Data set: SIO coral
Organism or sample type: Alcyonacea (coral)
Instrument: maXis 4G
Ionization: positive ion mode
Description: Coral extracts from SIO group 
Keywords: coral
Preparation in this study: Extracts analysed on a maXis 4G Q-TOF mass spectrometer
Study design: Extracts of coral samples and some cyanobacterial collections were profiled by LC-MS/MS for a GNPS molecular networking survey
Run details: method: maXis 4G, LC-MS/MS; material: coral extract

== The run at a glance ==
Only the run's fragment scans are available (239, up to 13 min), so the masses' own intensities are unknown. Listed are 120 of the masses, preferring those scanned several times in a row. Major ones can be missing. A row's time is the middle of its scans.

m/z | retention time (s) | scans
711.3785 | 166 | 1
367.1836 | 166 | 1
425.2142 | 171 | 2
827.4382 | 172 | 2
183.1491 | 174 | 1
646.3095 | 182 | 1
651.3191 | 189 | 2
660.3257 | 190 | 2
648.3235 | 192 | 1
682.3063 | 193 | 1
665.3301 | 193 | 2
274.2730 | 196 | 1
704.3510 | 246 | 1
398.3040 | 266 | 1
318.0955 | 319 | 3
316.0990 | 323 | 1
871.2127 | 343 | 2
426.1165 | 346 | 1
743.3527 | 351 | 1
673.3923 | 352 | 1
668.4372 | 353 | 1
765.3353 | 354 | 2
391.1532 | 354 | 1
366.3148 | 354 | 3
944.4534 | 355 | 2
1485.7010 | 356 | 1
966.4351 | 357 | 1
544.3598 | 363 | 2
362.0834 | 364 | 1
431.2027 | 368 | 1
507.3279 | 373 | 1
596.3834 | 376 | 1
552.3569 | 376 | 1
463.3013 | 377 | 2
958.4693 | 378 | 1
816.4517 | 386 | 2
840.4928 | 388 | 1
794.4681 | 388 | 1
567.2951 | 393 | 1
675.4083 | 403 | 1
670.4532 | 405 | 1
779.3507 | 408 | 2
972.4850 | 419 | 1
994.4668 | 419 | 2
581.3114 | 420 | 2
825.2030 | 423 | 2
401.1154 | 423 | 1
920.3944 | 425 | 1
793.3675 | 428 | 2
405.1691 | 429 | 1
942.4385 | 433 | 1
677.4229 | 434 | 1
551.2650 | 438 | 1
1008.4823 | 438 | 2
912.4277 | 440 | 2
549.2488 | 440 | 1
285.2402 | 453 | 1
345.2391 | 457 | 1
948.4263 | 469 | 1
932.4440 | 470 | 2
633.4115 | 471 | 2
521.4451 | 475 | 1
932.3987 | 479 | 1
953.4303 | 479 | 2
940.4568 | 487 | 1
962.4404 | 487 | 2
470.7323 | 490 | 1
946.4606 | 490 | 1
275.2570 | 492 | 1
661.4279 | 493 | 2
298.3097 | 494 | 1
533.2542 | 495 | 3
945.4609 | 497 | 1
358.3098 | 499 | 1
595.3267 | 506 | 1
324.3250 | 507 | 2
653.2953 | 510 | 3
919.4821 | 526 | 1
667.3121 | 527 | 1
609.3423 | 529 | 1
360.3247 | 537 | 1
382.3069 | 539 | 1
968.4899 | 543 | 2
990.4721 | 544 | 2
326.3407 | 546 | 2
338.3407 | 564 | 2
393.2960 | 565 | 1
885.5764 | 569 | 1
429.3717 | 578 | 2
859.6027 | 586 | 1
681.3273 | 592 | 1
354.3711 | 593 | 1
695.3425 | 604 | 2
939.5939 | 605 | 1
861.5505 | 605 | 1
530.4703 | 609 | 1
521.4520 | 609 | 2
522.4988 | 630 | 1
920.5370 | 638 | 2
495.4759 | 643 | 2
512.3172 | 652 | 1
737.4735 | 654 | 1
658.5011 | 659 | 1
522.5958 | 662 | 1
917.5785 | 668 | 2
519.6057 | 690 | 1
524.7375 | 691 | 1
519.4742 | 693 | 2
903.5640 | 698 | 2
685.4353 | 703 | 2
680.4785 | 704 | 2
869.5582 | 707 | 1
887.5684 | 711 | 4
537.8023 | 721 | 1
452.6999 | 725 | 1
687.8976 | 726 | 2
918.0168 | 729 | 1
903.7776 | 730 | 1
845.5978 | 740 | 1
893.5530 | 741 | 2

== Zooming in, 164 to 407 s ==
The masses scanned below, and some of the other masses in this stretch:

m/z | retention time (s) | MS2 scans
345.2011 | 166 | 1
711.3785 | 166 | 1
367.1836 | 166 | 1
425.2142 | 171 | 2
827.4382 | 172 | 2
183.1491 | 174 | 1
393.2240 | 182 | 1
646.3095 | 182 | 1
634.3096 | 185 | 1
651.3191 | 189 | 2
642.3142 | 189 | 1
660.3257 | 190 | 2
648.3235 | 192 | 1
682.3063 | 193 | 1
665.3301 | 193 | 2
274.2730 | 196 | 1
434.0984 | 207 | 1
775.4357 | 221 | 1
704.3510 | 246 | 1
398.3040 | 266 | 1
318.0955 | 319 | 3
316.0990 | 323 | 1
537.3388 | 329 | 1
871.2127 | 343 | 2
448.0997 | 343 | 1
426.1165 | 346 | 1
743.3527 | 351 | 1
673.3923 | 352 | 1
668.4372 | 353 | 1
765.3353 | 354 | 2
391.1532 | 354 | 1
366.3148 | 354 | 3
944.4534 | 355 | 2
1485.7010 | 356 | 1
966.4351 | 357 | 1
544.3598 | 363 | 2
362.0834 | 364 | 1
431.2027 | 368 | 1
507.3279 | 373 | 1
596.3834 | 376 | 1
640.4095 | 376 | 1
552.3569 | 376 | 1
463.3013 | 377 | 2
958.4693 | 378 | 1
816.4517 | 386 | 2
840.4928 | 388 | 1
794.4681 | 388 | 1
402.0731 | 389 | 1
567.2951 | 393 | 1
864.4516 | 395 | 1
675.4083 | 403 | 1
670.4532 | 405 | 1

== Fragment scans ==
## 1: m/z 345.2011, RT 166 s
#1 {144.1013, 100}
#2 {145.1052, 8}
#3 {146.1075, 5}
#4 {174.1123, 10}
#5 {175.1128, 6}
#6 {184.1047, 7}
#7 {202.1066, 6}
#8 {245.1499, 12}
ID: Low-mass fragments fit 174.1123 C8H16NO3+. Candidate ion formulas, none certain: C16H29N2O6+ 0.48.

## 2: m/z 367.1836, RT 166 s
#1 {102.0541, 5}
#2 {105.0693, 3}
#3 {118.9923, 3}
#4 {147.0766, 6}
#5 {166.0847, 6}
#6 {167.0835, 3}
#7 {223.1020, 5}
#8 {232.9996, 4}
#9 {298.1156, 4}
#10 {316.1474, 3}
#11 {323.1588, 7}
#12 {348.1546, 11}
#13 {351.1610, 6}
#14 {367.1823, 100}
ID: Low-mass fragments fit 105.0693 C8H9+, 102.0541 C4H8NO2+.

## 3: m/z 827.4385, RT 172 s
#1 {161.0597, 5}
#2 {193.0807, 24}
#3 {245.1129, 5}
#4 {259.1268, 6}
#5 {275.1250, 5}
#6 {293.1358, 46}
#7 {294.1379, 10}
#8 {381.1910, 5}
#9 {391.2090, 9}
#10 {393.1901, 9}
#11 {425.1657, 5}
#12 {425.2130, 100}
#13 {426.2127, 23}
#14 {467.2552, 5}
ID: Tentative composition C40H68NaO16+.
Annotated peaks:
- m/z 425.2130 C20H34NaO8+
- m/z 425.1657 C17H29O12+
- m/z 393.1901 C21H29O7+
- m/z 381.1910 C20H29O7+
- m/z 293.1358 C14H22NaO5+
- m/z 275.1250 C14H20NaO4+
- m/z 245.1129 C13H18NaO3+
- m/z 161.0597 C10H9O2+

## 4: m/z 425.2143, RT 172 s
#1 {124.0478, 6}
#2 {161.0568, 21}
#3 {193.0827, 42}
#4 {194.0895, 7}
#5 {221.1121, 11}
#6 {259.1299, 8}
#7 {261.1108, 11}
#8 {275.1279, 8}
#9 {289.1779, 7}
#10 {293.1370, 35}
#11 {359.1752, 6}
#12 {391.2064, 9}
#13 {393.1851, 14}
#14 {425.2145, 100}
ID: Not annotated.

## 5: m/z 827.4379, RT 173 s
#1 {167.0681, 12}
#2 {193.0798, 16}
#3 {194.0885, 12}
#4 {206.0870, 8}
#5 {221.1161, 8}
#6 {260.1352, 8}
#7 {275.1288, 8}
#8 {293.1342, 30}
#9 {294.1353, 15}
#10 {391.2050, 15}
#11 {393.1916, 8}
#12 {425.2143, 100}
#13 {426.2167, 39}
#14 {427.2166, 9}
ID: Tentative composition C40H68NaO16+. This scan alone may not settle the call.
Annotated peaks:
- m/z 393.1916 C21H29O7+
- m/z 391.2050 C29H27O+
- m/z 293.1342 C14H22NaO5+
- m/z 221.1161 C13H17O3+
- m/z 167.0681 C7H12NaO3+

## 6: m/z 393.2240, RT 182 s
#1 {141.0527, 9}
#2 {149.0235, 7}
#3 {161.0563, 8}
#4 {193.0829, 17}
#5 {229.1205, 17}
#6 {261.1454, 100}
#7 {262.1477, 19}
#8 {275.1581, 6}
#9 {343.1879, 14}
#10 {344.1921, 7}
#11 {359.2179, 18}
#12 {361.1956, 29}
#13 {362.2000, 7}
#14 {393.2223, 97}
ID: Tentative composition C20H34NaO6+.
Annotated peaks:
- m/z 393.2223 precursor
- m/z 361.1956 C19H30NaO5+
- m/z 261.1454 C14H22NaO3+
- m/z 193.0829 C9H14NaO3+
- m/z 161.0563 C8H10NaO2+
- m/z 149.0235 C8H5O3+
- m/z 141.0527 C5H10NaO3+

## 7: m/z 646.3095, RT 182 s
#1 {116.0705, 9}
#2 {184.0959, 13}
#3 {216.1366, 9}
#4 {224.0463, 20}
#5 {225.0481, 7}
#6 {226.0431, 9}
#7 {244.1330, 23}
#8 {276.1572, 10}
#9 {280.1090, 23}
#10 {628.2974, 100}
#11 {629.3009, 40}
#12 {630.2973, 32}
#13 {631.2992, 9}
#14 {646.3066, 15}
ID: Mass differences fit H2O to 628.2974. Low-mass fragments fit 116.0705 C5H10NO2+.

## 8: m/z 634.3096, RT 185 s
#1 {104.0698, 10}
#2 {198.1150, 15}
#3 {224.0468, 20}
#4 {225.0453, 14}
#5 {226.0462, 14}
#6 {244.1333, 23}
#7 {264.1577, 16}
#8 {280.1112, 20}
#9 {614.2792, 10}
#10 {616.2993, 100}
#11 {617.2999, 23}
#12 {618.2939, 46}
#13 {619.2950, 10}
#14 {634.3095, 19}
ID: Mass differences fit H2O to 616.2993. Low-mass fragments fit 104.0698 C4H10NO2+.

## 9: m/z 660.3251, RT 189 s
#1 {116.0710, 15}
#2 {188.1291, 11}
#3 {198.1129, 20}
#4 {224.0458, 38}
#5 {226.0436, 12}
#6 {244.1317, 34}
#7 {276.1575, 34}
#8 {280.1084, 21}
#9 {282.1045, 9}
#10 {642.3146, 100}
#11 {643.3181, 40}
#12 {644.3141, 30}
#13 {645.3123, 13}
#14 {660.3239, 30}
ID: Mass differences fit H2O to 642.3146. Low-mass fragments fit 116.0710 C5H10NO2+. Candidate ion formulas, none certain: C35H47N3NaO8+ 0.39.

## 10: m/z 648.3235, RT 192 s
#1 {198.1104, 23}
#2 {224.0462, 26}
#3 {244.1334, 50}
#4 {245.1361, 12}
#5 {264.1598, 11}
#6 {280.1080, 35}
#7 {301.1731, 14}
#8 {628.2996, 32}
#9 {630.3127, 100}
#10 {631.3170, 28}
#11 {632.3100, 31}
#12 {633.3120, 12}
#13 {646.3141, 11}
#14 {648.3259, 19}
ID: Mass differences fit H2O to 630.3127.

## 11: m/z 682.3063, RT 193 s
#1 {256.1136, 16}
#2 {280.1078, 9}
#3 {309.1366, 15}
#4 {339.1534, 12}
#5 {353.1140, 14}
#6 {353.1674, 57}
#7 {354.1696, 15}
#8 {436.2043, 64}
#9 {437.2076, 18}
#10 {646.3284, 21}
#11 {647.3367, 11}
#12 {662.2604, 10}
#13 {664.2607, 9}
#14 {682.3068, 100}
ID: Mass differences fit HCl to 646.3284.

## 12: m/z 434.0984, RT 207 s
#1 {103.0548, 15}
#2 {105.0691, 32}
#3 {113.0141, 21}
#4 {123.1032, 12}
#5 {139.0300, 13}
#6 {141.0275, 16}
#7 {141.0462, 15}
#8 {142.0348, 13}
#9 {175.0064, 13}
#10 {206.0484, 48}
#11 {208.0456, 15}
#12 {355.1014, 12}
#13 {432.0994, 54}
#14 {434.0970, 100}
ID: Low-mass fragments fit 105.0691 C8H9+, 103.0548 C8H7+.

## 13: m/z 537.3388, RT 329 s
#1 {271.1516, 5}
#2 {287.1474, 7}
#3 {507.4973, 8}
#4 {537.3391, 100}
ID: Tentative composition C28H50NaO8+.
Annotated peaks:
- m/z 537.3391 precursor
- m/z 287.1474 C14H23O6+
- m/z 271.1516 C12H24NaO5+

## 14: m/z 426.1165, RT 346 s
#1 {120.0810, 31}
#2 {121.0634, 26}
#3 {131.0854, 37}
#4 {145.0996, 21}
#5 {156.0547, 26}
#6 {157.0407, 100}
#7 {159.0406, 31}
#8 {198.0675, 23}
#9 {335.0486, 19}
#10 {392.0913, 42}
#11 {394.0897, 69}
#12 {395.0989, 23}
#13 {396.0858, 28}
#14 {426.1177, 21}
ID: Mass differences fit CH4O to 394.0897. Low-mass fragments fit 156.0547 C9H6N3+, 131.0854 C10H11+, 120.0810 C8H10N+. Often a marker: 120.0810 (phenylalanine immonium); isomers are possible.

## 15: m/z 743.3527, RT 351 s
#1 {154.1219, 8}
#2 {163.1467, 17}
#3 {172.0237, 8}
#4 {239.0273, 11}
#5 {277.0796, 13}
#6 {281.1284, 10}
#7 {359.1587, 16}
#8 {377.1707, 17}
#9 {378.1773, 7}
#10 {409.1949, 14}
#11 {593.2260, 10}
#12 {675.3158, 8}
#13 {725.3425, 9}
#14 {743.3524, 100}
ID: Tentative composition C35H59N4O7S3+.
Candidates for C35H58N4O7S3 [M+H]+, with the chance of each:
- 0.39 Hoiamide d, CCCC(C)C(O)C(C)C(O)C(C)C(Cc1nc(C2=NC(C)(C3=NC(C)(C(=O)NC(C(C)CC)C(O)C(C)C(=O)O)CS3)CS2)cs1)OC
- 0.61 none of these
Annotated peaks:
- m/z 743.3524 precursor
- m/z 725.3425 C35H57N4O6S3+
- m/z 675.3158 C32H55N2O7S3+
- m/z 409.1949 C21H33N2O2S2+
- m/z 163.1467 C12H19+
- m/z 154.1219 C9H16NO+

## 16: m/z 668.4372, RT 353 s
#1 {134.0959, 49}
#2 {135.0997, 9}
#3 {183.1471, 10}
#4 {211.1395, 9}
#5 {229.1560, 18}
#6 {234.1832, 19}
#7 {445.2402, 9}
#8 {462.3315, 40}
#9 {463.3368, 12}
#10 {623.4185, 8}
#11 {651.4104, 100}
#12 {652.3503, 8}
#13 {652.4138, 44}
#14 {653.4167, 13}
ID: Mass differences fit NH3 to 651.4104. Low-mass fragments fit 134.0959 C9H12N+.

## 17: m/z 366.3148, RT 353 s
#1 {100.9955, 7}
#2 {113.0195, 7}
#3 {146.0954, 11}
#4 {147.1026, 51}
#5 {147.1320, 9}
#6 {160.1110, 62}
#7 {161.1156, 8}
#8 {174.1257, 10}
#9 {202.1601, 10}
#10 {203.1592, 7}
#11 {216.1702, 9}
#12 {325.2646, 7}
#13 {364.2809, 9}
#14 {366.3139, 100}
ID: Low-mass fragments fit 160.1110 C11H14N+, 146.0954 C10H12N+.

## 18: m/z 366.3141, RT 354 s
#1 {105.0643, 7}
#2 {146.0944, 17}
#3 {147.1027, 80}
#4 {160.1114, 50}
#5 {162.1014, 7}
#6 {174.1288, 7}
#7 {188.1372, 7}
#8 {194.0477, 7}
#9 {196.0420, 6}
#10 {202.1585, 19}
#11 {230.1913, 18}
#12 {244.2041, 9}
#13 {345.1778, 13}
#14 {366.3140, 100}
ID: Low-mass fragments fit 162.1014 C9H12N3+, 160.1114 C11H14N+.

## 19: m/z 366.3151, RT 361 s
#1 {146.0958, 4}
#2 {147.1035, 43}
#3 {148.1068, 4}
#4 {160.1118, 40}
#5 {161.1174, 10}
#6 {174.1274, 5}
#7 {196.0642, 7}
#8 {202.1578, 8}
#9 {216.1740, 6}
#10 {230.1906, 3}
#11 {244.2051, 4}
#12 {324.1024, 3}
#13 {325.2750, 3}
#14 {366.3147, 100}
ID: C26H40N+; most likely C26H39N as [M+H]+. No structure assigned.
Annotated peaks:
- m/z 366.3147 precursor
- m/z 244.2051 C17H26N+
- m/z 230.1906 C16H24N+
- m/z 216.1740 C15H22N+
- m/z 202.1578 C14H20N+
- m/z 174.1274 C12H16N+
- m/z 160.1118 C11H14N+
- m/z 147.1035 C10H13N+•
- m/z 146.0958 C10H12N+

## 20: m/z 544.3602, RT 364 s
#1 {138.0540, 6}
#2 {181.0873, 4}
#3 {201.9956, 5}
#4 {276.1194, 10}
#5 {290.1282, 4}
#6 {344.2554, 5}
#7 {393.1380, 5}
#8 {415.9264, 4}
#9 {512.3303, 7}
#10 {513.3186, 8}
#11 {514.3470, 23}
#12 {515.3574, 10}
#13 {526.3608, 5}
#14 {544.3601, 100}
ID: Mass differences fit CH2O to 514.3470, CH5N to 513.3186. Candidate ion formulas, none certain: C25H55NO9P+ 0.11.

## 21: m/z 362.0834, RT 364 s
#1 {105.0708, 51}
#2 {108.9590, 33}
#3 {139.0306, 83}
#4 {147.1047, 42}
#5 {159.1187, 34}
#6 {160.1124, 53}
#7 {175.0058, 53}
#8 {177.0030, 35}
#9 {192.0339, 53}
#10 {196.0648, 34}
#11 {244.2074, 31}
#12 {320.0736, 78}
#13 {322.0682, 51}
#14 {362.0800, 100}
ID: Mass differences fit C2H2O to 320.0736.

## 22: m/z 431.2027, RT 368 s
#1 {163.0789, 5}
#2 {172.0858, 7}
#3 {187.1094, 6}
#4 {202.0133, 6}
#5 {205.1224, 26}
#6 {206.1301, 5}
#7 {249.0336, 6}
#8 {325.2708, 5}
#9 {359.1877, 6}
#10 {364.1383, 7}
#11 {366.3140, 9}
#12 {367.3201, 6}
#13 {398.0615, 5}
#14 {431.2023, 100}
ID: Tentative composition C22H32NaO7+.

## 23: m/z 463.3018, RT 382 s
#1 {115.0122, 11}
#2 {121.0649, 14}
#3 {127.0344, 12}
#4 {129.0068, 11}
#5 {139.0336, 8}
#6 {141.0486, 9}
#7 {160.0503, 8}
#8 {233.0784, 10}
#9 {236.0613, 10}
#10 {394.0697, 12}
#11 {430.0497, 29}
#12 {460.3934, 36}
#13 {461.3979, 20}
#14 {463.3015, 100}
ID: Low-mass fragments fit 121.0649 C8H9O+.

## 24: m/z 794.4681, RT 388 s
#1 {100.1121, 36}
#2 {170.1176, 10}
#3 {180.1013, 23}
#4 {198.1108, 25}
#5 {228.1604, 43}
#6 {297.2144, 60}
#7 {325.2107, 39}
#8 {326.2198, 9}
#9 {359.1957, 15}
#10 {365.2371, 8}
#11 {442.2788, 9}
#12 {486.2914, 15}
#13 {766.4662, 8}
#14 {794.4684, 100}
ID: Low-mass fragments fit 170.1176 C9H16NO2+, 100.1121 C6H14N+.

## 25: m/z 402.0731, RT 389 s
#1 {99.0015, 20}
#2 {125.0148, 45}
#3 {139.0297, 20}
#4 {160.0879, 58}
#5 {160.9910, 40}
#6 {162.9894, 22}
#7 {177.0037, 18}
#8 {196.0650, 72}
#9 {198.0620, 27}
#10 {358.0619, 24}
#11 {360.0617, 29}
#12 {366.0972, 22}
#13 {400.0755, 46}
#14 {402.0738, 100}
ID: Tentative composition C20H17ClNO6+.

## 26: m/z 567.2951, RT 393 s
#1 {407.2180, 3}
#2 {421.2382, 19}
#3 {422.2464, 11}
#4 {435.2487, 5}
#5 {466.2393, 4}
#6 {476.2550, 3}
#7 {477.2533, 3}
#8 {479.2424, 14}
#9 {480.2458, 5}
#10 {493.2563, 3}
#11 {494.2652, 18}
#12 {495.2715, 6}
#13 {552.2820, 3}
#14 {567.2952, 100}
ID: C34H39N4O4+; most likely C34H38N4O4 as [M+H]+. No structure assigned. Likely class: Tetrapyrroles and derivatives.
Annotated peaks:
- m/z 567.2952 precursor
- m/z 494.2652 C33H36NO3+
- m/z 493.2563 C31H33N4O2+
- m/z 479.2424 C30H31N4O2+
- m/z 477.2533 C32H33N2O2+
- m/z 435.2487 C26H33N3O3+•
- m/z 422.2464 C30H32NO+
- m/z 421.2382 C28H29N4+
- m/z 407.2180 C24H29N3O3+•

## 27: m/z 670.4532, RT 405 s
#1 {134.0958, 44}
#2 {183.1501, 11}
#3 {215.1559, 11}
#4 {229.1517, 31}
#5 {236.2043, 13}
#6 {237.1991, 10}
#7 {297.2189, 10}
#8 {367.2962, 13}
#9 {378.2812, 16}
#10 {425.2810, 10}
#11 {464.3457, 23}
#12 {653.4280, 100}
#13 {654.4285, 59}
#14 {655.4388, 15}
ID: Mass differences fit NH3 to 653.4280. Low-mass fragments fit 134.0958 C9H12N+.

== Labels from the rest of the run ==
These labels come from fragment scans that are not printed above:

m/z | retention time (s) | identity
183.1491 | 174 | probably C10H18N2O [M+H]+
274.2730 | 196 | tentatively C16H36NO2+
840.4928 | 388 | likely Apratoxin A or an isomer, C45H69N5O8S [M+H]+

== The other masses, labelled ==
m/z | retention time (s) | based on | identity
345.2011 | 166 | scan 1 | unknown
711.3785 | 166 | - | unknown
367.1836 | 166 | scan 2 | unknown
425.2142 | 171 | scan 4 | unknown
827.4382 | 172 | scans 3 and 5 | tentatively C40H68NaO16+
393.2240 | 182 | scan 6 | tentatively C20H34NaO6+
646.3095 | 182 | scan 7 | unknown
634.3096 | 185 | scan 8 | unknown
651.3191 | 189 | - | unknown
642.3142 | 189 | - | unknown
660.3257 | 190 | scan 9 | unknown
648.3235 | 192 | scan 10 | unknown
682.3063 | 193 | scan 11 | unknown
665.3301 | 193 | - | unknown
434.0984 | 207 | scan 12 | unknown
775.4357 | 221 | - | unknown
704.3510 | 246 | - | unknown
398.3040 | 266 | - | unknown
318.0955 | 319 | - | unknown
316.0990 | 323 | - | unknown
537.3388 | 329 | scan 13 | tentatively C28H50NaO8+
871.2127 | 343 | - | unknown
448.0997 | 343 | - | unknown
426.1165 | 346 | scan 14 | unknown
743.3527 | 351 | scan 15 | tentatively C35H59N4O7S3+
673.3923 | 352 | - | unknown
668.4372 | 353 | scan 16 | unknown
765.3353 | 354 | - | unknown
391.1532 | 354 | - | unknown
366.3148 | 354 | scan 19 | probably C26H39N [M+H]+
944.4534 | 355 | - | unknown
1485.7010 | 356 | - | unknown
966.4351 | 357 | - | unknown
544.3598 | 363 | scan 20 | unknown
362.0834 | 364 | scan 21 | unknown
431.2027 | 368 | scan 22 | tentatively C22H32NaO7+
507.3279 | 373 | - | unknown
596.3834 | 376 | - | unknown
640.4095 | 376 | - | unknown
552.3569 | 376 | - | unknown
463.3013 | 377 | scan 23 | unknown
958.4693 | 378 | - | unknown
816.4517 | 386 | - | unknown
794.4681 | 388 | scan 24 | unknown
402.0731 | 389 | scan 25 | tentatively C20H17ClNO6+
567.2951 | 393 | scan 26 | probably C34H38N4O4 [M+H]+
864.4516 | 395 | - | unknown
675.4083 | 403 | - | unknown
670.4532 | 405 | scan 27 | unknown